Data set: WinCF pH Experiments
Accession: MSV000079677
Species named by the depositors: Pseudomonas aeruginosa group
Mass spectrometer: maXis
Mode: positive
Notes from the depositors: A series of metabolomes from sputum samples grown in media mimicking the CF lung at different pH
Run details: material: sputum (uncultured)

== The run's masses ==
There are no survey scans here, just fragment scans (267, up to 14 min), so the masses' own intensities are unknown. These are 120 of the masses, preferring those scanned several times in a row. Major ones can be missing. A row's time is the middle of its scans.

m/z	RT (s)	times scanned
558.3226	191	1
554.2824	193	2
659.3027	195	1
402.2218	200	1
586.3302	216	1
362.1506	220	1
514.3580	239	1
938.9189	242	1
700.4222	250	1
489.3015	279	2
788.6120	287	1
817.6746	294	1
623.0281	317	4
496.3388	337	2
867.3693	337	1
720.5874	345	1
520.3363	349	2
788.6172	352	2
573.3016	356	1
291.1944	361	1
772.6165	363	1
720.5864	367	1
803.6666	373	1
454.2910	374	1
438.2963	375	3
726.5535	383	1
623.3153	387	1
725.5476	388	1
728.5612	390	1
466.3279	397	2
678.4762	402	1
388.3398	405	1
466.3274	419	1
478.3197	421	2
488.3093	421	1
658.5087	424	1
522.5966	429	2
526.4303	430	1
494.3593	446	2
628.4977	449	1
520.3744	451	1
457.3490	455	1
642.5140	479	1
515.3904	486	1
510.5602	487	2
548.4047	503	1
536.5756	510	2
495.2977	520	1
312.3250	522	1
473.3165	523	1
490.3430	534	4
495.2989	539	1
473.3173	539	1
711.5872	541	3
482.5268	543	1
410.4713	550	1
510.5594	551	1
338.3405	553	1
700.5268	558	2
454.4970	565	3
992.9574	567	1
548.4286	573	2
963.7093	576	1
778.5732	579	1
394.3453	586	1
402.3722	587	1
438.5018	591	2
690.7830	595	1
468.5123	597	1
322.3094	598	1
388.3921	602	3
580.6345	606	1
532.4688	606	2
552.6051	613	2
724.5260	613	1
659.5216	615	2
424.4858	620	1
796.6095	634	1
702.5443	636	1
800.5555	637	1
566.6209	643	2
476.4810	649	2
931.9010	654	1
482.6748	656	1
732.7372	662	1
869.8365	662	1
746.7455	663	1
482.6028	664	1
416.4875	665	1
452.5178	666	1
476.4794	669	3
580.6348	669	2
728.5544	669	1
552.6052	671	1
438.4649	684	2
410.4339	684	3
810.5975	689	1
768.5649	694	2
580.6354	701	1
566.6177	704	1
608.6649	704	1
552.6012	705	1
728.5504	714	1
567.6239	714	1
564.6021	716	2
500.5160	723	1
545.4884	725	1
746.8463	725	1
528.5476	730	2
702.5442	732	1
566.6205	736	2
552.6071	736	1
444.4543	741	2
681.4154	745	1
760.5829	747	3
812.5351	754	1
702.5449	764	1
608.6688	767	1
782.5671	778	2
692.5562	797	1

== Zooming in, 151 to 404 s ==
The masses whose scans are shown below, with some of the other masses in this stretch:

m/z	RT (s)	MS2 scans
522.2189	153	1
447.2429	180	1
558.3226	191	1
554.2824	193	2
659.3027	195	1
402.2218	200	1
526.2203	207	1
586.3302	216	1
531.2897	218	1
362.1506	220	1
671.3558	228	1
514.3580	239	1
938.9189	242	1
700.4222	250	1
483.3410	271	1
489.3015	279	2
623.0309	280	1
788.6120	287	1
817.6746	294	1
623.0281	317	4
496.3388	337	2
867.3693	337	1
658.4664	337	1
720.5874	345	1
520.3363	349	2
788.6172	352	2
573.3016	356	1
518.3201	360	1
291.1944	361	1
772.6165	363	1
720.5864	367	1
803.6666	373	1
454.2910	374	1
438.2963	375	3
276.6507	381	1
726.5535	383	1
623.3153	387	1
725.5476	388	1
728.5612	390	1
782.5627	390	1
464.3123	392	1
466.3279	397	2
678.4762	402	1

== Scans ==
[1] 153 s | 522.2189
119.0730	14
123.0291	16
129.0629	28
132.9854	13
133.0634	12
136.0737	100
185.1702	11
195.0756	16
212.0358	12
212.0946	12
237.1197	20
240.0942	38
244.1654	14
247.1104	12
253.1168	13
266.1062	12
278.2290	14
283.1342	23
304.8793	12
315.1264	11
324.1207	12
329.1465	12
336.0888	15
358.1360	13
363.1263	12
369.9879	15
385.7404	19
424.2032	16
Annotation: Ion formula probably C23H32N5O9+.
Assigned peaks: m/z 119.0730 C8H9N+•; m/z 133.0634 C7H7N3+•; m/z 195.0756 C9H11N2O3+; m/z 212.0946 C13H12N2O+•; m/z 237.1197 C7H17N4O5+; m/z 240.0942 C5H14N5O6+; m/z 244.1654 C11H22N3O3+; m/z 247.1104 C18H15O+; m/z 266.1062 C16H14N2O2+•; m/z 283.1342 C18H19O3+; m/z 336.0888 C10H16N4O9+•; m/z 358.1360 C13H20N5O7+; m/z 363.1263 C13H21N3O9+•

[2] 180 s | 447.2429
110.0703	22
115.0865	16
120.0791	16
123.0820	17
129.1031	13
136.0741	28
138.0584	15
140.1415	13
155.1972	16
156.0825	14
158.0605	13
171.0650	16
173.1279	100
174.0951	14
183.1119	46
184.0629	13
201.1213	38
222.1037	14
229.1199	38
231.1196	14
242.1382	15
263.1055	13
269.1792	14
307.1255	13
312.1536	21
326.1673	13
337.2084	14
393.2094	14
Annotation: Losses from the precursor: 3 H2O to 393.2094. Fragments with one fitting formula: 129.1031 C6H13N2O+, 115.0865 C5H11N2O+.

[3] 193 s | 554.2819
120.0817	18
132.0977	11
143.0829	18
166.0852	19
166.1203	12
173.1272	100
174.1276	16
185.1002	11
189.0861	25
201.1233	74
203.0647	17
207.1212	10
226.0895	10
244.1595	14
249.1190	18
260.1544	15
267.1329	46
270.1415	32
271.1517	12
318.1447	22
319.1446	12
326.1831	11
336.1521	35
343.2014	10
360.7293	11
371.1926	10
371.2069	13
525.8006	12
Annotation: Ion formula probably C25H40N5O9+.
Assigned peaks: m/z 166.0852 C9H12NO2+; m/z 166.1203 C8H14N4+•; m/z 189.0861 C7H13N2O4+; m/z 201.1233 C9H17N2O3+; m/z 249.1190 C8H17N4O5+; m/z 260.1544 C20H20+•; m/z 267.1329 C13H19N2O4+; m/z 270.1415 C7H20N5O6+; m/z 271.1517 C12H21N3O4+•; m/z 318.1447 C16H20N3O4+; m/z 319.1446 C8H23N4O9+; m/z 336.1521 C11H22N5O7+; m/z 343.2014 C20H27N2O3+; m/z 371.1926 C16H27N4O6+
Candidates for C25H39N5O9 [M+H]+, with the chance of each: CCC(C)C(NC(=O)C(N)CO)C(=O)NC(C(=O)NC(CO)C(=O)NC(Cc1ccccc1)C(=O)O)C(C)O (in silico): 4%; CC(C)CC(NC(=O)C(CO)NC(=O)C(N)Cc1ccccc1)C(=O)NC(CO)C(=O)NC(C(=O)O)C(C)O: 4%; CC(C)C(NC(=O)C(N)C(C)O)C(=O)NC(Cc1ccccc1)C(=O)NC(C(=O)NC(CO)C(=O)O)C(C)O (in silico): 4%; CCC(C)C(NC(=O)C(N)CO)C(=O)NC(CO)C(=O)NC(Cc1ccccc1)C(=O)NC(C(=O)O)C(C)O (in silico): 3%; CC(C)C(NC(=O)C(NC(=O)C(N)CO)C(C)O)C(=O)NC(C(=O)NC(Cc1ccccc1)C(=O)O)C(C)O (in silico): 3%; not listed: 82%

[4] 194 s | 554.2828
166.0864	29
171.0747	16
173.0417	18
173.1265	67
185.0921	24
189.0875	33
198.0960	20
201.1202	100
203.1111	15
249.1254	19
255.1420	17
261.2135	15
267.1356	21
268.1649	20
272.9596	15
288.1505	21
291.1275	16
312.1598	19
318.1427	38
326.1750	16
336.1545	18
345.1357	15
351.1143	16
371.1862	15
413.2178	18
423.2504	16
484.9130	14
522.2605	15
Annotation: Ion formula probably C25H40N5O9+. A better scan would help confirm this.
Assigned peaks: m/z 166.0864 C9H12NO2+; m/z 171.0747 C5H9N5O2+•; m/z 185.0921 C8H13N2O3+; m/z 189.0875 C7H13N2O4+; m/z 198.0960 C6H16NO6+; m/z 249.1254 C16H15N3+•; m/z 267.1356 C16H17N3O+•; m/z 268.1649 C13H22N3O3+; m/z 312.1598 C19H22NO3+; m/z 318.1427 C16H20N3O4+; m/z 326.1750 C20H24NO3+; m/z 336.1545 C16H22N3O5+; m/z 345.1357 C22H19NO3+•; m/z 351.1143 C11H19N4O9+; m/z 371.1862 C22H27O5+; m/z 423.2504 C22H35N2O6+

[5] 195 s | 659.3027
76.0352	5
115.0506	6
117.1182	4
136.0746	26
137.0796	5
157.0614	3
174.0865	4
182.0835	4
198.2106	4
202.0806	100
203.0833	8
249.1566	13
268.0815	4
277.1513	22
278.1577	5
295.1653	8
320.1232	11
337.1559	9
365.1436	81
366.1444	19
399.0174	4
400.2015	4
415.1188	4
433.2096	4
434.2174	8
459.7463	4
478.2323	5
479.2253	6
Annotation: Ion C31H43N6O10+, likely [M+H]+ of C31H42N6O10; structure open.
Assigned peaks: m/z 115.0506 C4H7N2O2+; m/z 136.0746 C8H10NO+; m/z 174.0865 C6H12N3O3+; m/z 277.1513 C10H21N4O5+; m/z 320.1232 C15H18N3O5+; m/z 337.1559 C20H21N2O3+; m/z 478.2323 C27H32N3O5+
Candidates for C31H42N6O10 [M+H]+, with the chance of each: CC(C)CC(NC(=O)C(Cc1ccc(O)cc1)NC(=O)C(CC(N)=O)NC(=O)C(N)CO)C(=O)NC(Cc1ccc(O)cc1)C(=O)O (in silico): 11%; not listed: 89%

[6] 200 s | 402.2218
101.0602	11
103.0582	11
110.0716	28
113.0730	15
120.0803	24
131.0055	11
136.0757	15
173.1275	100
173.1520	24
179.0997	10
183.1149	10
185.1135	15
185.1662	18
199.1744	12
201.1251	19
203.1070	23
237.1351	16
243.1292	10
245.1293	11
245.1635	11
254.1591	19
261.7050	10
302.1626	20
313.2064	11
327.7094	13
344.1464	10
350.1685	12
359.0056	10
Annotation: Fragments with one fitting formula: 120.0803 C8H10N+, 101.0602 C5H9O2+. Possible markers: 120.0803 (phenylalanine immonium).

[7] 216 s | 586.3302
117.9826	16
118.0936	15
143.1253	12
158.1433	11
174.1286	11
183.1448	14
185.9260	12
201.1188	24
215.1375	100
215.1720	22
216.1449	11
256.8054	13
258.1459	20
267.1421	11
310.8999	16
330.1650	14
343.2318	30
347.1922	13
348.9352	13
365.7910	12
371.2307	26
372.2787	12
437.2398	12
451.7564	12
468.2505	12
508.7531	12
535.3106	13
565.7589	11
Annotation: Fragments with one fitting formula: 174.1286 C12H16N+.

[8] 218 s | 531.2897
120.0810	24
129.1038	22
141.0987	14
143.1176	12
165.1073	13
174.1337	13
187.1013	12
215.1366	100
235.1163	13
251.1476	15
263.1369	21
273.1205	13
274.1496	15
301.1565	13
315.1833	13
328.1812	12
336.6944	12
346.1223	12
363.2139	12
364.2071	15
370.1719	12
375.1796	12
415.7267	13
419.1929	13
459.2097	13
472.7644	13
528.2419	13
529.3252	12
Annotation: Fragments with one fitting formula: 174.1337 C6H16N5O+, 120.0810 C8H10N+. Possible markers: 120.0810 (phenylalanine immonium).

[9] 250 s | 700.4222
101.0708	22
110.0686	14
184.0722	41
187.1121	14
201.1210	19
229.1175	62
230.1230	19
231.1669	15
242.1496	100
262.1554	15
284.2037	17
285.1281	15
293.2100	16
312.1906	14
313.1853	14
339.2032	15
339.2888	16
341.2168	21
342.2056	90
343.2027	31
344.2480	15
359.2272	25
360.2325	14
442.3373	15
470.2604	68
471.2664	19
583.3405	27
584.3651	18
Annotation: Fragments with one fitting formula: 101.0708 C4H9N2O+.

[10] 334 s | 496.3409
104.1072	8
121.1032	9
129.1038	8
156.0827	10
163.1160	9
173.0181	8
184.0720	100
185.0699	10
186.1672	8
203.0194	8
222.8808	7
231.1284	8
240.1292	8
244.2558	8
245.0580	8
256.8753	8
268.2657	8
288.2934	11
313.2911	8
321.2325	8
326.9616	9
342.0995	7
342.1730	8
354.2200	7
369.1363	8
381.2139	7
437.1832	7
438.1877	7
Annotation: LPC 16:0, C24H50NO7P, [M+H]+; lysophosphatidylcholine by its class-specific fragments.
Assigned peaks: m/z 104.1072 C5H14NO+

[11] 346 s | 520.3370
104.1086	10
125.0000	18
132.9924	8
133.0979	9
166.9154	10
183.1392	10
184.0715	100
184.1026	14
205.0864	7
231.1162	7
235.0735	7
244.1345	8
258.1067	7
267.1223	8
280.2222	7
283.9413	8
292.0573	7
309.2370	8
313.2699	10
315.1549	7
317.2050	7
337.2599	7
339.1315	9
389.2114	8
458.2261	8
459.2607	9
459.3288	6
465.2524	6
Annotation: The ion is C26H51NO7P+. A better scan would help confirm this.

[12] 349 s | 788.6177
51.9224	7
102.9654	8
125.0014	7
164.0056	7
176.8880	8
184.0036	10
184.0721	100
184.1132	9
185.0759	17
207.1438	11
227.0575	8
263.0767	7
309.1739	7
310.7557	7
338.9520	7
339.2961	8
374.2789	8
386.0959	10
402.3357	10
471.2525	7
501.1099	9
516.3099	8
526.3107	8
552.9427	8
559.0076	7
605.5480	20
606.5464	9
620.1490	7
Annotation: PC 36:1, C44H86NO8P, [M+H]+; phosphatidylcholine by its class-specific fragments.
Assigned peaks: m/z 374.2789 C20H41NO3P+; m/z 402.3357 C26H44NO2+; m/z 605.5480 C39H73O4+; m/z 606.5464 C38H72NO4+

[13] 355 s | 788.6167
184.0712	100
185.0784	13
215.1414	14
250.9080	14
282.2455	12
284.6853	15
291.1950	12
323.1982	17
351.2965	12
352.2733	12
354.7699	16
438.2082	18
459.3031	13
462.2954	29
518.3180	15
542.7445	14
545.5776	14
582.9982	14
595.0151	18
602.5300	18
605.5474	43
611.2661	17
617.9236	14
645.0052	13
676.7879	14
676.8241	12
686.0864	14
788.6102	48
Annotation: Ion formula probably C44H87NO8P+.

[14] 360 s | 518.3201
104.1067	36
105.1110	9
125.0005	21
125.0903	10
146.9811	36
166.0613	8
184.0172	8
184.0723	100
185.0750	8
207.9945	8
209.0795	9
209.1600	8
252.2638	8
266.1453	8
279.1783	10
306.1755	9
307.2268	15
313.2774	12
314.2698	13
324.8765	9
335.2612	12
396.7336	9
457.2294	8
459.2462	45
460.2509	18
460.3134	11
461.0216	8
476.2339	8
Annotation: Ion formula probably C24H50NNaO7P+. Class: Glycerophospholipids.
Assigned peaks: m/z 104.1067 C5H14NO+; m/z 146.9811 C2H5NaO4P+; m/z 313.2774 C22H35N+•; m/z 314.2698 C18H36NO3+; m/z 459.2462 C21H41NaO7P+; m/z 460.3134 C22H48NNaO5P+

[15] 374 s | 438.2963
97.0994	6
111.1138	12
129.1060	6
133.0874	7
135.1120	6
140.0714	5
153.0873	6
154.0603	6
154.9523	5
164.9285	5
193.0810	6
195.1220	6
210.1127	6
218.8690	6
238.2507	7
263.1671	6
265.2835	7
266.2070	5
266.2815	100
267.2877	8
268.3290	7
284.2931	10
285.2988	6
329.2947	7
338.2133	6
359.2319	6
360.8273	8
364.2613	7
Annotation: Ion formula probably C21H45NO6P+. A better scan would help confirm this.

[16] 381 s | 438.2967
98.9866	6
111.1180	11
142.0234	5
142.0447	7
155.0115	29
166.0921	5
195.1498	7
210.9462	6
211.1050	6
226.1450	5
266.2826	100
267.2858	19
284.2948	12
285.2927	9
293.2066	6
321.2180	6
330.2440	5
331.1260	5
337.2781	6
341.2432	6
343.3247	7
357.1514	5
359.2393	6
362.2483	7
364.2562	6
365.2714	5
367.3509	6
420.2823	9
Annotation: Tentatively the lipid LPE O-16:1 (C21H44NO6P, [M+H]+).
Assigned peaks: m/z 226.1450 C12H20NO3+; m/z 266.2826 C18H36N+; m/z 284.2948 C18H38NO+; m/z 321.2180 C16H34O4P+; m/z 330.2440 C21H32NO2+; m/z 341.2432 C16H38O5P+

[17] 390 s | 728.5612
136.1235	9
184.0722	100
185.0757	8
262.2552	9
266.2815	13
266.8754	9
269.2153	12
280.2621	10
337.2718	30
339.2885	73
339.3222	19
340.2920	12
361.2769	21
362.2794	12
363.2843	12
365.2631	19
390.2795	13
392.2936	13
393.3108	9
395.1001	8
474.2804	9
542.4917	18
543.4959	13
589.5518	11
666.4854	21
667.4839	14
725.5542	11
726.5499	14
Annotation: Ion formula probably C41H79NO7P+.
Assigned peaks: m/z 269.2153 C19H27N+•; m/z 280.2621 C18H34NO+; m/z 337.2718 C21H37O3+; m/z 339.2885 C21H39O3+; m/z 361.2769 C26H35N+•; m/z 362.2794 C19H41NO3P+; m/z 390.2795 C27H36NO+; m/z 393.3108 C21H46O4P+; m/z 542.4917 C36H64NO2+; m/z 589.5518 C39H73O3+; m/z 666.4854 C38H69NO6P+

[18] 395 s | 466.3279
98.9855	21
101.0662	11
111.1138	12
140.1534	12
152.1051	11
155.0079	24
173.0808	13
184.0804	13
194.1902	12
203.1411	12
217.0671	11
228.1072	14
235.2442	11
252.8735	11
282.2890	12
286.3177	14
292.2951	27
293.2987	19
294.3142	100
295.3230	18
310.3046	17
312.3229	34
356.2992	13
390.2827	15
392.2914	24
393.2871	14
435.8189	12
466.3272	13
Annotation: Ion formula probably C23H49NO6P+.

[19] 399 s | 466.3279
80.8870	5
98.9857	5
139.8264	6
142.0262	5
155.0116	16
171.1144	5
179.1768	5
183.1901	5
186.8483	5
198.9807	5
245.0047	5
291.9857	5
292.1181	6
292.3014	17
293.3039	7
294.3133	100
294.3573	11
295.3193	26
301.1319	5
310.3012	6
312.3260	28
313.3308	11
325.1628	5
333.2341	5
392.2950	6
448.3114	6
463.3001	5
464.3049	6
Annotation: Probably LPE O-18:1, C23H48NO6P, as [M+H]+.
Assigned peaks: m/z 142.0262 C2H9NO4P+; m/z 292.3014 C20H38N+; m/z 294.3133 C20H40N+; m/z 312.3260 C20H42NO+

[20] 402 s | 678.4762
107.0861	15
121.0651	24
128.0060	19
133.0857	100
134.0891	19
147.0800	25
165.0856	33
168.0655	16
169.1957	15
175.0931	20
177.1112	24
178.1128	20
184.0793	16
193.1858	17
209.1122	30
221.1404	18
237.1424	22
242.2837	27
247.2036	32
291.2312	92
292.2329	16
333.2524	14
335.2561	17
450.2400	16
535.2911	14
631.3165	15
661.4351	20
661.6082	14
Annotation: Ion formula probably C35H68NO11+.

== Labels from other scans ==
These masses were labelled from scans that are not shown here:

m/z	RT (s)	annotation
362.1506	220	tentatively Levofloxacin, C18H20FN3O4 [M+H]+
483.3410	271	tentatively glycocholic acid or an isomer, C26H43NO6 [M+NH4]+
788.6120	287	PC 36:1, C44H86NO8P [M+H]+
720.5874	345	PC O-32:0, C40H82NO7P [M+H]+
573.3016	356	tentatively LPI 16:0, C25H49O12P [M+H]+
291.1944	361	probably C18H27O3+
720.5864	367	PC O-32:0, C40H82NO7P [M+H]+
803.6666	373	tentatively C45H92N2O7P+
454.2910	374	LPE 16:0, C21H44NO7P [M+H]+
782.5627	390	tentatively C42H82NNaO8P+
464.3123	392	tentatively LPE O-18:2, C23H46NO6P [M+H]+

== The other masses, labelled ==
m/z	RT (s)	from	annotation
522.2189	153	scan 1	tentatively C23H32N5O9+
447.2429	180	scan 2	not assigned
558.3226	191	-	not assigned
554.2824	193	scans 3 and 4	tentatively C25H40N5O9+
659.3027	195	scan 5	probably C31H42N6O10 [M+H]+
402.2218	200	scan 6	not assigned
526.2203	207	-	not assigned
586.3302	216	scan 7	not assigned
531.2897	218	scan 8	not assigned
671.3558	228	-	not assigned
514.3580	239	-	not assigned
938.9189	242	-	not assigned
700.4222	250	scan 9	not assigned
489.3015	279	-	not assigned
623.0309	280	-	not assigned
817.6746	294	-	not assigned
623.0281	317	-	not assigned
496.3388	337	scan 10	LPC 16:0, C24H50NO7P [M+H]+
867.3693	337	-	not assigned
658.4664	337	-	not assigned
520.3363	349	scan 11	probably C26H51NO7P+
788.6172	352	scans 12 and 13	PC 36:1, C44H86NO8P [M+H]+
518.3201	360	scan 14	tentatively C24H50NNaO7P+
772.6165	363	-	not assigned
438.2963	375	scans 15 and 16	tentatively LPE O-16:1, C21H44NO6P [M+H]+
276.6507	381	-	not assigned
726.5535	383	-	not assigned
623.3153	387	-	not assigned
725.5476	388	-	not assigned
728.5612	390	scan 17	tentatively C41H79NO7P+
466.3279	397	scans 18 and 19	likely LPE O-18:1, C23H48NO6P [M+H]+
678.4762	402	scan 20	tentatively C35H68NO11+